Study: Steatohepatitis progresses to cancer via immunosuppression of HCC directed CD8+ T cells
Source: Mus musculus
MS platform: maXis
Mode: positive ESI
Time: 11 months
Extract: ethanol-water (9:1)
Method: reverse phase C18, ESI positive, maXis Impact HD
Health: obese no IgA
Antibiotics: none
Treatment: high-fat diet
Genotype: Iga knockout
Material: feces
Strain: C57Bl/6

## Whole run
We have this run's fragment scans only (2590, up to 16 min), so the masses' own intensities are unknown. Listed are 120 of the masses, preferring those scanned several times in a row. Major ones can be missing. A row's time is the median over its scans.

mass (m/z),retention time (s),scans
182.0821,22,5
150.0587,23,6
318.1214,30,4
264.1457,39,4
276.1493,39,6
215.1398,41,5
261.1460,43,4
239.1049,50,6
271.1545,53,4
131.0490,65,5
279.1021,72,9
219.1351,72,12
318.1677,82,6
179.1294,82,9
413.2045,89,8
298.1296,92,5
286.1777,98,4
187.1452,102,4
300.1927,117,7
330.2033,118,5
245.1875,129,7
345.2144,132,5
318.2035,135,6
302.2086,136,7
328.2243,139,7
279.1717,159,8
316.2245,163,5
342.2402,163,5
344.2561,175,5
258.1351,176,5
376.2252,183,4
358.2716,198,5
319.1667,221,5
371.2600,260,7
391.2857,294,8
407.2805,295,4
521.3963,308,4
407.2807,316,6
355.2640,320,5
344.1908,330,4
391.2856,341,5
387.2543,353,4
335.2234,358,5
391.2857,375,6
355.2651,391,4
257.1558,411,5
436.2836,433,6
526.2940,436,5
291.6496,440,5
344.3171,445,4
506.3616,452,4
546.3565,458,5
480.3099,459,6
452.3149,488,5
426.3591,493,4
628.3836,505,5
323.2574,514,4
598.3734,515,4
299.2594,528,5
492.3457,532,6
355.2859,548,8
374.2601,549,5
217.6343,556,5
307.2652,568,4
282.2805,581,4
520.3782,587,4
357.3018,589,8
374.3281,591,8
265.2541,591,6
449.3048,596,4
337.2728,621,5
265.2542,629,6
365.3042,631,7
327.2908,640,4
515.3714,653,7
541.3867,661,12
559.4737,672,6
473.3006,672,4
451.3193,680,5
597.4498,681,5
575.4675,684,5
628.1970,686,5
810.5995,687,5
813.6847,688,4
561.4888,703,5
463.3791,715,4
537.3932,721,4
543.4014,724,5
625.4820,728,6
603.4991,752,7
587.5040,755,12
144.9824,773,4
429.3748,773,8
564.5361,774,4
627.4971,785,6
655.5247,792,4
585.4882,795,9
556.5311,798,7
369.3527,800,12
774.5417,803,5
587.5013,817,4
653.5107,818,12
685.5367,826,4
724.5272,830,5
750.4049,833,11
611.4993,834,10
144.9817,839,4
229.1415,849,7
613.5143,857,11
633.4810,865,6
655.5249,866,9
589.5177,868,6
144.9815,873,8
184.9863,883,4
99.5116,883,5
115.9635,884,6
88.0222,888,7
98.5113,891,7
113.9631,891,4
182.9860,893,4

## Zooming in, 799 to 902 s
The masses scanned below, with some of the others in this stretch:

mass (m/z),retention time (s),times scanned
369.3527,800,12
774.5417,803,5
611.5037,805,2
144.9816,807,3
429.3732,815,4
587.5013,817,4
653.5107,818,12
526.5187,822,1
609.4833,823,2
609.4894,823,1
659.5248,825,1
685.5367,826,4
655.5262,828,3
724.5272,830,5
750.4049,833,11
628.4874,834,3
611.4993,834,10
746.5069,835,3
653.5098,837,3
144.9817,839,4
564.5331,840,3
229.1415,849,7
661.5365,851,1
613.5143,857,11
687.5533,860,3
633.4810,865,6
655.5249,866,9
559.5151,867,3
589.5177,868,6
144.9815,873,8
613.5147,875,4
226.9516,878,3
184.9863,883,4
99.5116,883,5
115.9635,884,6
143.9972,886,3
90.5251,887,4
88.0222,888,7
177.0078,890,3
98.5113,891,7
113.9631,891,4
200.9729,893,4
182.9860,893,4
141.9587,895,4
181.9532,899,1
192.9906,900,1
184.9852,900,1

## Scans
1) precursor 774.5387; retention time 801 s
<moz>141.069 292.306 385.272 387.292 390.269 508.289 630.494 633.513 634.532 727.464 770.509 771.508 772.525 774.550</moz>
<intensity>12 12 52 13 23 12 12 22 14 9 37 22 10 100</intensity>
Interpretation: Tentative composition C45H77NO7P+. This scan alone may not settle the call.

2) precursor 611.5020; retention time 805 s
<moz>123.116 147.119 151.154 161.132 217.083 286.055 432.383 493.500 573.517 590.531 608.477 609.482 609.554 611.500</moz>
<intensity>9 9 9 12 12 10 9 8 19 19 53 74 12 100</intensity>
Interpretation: Tentative composition C40H67O4+. This scan alone may not settle the call.

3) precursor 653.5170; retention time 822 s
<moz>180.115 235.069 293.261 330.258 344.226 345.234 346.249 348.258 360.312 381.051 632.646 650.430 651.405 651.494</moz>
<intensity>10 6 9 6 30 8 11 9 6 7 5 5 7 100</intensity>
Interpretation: Ranked ion formulas (unconfirmed): C34H73N2O7S+, score 0.26; C37H69N2O7+, score 0.22. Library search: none.

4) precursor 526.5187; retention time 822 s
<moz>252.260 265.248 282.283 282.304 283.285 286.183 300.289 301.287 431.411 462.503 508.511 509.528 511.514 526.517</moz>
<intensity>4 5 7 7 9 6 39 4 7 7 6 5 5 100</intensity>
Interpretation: Tentative composition C33H68NO3+.

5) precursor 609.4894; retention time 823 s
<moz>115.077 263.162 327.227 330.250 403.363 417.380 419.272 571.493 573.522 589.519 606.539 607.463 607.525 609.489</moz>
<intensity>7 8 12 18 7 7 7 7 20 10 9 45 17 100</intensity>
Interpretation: Tentative composition C38H66NaO4+. This ion alone may not settle the call.

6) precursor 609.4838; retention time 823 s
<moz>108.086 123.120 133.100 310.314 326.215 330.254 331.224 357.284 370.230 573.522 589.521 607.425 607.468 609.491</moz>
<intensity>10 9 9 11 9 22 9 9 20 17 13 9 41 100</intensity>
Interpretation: Tentative composition C38H66NaO4+. This ion alone may not settle the call.

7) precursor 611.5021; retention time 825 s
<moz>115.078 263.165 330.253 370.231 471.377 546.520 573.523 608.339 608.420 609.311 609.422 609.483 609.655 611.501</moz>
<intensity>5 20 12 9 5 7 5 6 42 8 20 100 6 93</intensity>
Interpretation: Tentative composition C40H67O4+. This scan alone may not settle the call.

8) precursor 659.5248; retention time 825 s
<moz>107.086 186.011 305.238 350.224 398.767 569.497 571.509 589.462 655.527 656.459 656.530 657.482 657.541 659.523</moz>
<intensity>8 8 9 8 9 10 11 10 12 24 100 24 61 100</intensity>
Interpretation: Fragments with one fitting formula: 107.086 C8H11+. No formula scored well. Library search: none.

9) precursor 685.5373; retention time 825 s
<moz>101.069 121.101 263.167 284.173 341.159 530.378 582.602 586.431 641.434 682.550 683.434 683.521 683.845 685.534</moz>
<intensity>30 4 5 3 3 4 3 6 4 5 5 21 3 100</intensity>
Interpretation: Fragments with one fitting formula: 121.101 C9H13+. No formula scored well. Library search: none.

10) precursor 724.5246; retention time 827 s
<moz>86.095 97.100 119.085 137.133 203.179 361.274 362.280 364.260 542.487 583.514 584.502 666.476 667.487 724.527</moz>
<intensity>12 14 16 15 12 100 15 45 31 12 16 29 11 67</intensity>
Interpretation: Tentative composition C41H75NO7P+. Confidence 0.70.
Annotated peaks: m/z 724.527 C41H75NO7P+ precursor; m/z 584.502 C38H66NO3+ loss of C3H9O4P; m/z 364.260 C18H39NO4P+; m/z 361.274 C23H37O3+; m/z 203.179 C15H23+; m/z 137.133 C10H17+; m/z 119.085 C9H11+; m/z 86.095 C5H12N+

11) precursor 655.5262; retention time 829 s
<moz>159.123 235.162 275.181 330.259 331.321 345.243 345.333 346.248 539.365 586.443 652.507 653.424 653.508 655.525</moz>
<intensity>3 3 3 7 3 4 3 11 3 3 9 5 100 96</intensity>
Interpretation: Reads as inorganic or metal-containing ion. This scan alone may not settle the call. Confidence 0.76.

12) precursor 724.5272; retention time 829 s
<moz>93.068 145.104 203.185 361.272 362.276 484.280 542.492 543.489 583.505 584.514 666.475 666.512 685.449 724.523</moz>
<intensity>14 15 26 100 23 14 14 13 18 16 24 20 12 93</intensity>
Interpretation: Likely formula C41H74NO7P ([M+H]+, ion C41H75NO7P+). Confidence 0.79. Class: Glycerophospholipids.
Annotated peaks: m/z 724.523 C41H75NO7P+ precursor; m/z 584.514 C35H71NO3P+ loss of C6H4O4; m/z 583.505 C39H67O3+ loss of C2H8NO4P; m/z 542.492 C36H64NO2+ loss of C5H11O5P; m/z 484.280 C25H43NO6P+; m/z 361.272 C23H37O3+

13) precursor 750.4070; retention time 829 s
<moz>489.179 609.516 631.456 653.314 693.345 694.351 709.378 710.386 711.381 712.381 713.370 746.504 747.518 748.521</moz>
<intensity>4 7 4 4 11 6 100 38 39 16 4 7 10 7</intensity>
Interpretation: Ranked ion formulas (unconfirmed): C47H60NO3S2+, score 0.17. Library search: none.

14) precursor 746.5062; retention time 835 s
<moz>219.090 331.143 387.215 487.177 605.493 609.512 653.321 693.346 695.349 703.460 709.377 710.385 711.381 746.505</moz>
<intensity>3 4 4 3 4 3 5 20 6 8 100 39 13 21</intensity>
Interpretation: Elutes with scan 12, and the two masses fit one molecule, C41H74NO7P, as [M+H]+ there and [M+Na]+ here. That would make the ion C41H74NNaO7P+.

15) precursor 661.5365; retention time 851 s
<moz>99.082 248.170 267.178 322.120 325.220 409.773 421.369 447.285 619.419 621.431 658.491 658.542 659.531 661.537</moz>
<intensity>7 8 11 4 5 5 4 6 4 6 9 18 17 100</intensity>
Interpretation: Fragments with one fitting formula: 99.082 C6H11O+. No formula scored well. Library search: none.

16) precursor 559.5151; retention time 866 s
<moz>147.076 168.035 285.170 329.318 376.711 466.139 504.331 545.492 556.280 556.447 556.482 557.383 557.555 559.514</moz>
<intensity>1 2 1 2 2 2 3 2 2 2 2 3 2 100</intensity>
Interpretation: Tentative composition C34H68N2NaO2+. This ion alone may not settle the call.

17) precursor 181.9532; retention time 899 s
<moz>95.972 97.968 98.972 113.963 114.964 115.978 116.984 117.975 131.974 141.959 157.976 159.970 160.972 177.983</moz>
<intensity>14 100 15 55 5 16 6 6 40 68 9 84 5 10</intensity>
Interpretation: Reads as inorganic or metal-containing ion. Confidence 0.80.

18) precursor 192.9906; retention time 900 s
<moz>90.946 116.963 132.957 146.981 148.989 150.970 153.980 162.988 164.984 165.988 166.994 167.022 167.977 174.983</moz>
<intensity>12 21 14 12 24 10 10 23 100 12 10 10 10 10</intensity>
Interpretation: Ranked ion formulas (unconfirmed): C4H5N2O5S+, score 0.12. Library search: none.

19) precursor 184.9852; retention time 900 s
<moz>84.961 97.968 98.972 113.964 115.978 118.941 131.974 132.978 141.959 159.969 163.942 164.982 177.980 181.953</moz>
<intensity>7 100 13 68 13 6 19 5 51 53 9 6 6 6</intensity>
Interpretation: Reads as inorganic or metal-containing ion. Confidence 0.80.

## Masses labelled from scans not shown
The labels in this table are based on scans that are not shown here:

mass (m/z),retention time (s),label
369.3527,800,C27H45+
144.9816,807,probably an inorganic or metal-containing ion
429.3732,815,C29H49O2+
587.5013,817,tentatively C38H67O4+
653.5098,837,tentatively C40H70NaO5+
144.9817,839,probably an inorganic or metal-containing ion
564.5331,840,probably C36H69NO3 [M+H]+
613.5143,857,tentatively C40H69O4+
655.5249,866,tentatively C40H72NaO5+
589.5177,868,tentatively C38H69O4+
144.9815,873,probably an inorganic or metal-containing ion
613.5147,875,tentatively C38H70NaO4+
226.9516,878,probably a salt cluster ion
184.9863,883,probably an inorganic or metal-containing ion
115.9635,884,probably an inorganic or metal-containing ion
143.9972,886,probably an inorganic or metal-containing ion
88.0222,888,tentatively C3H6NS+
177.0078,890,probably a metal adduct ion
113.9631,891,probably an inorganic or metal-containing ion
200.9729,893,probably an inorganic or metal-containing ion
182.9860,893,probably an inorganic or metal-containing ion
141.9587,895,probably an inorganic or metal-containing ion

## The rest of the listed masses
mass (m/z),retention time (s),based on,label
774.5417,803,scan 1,tentatively C45H77NO7P+
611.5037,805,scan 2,tentatively C40H67O4+
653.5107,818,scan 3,unknown
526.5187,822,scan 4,tentatively C33H68NO3+
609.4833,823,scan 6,tentatively C38H66NaO4+
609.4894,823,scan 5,tentatively C38H66NaO4+
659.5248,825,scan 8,unknown
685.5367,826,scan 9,unknown
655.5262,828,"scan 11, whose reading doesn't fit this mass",unknown
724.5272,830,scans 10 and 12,probably C41H74NO7P [M+H]+
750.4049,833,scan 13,unknown
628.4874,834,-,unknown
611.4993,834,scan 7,tentatively C40H67O4+
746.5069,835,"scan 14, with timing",probably [M+Na]+ of the molecule that gives 724.5272 (C41H74NO7P)
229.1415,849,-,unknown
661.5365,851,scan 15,unknown
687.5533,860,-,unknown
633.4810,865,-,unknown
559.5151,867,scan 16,tentatively C34H68N2NaO2+
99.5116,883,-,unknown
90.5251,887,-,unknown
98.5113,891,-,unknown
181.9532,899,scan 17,probably an inorganic or metal-containing ion
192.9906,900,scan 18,unknown
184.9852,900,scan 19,probably an inorganic or metal-containing ion

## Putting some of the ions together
- At 830 s, 2 masses probably come from one molecule, C41H74NO7P: 724.5272 [M+H]+ and 746.5069 [M+Na]+.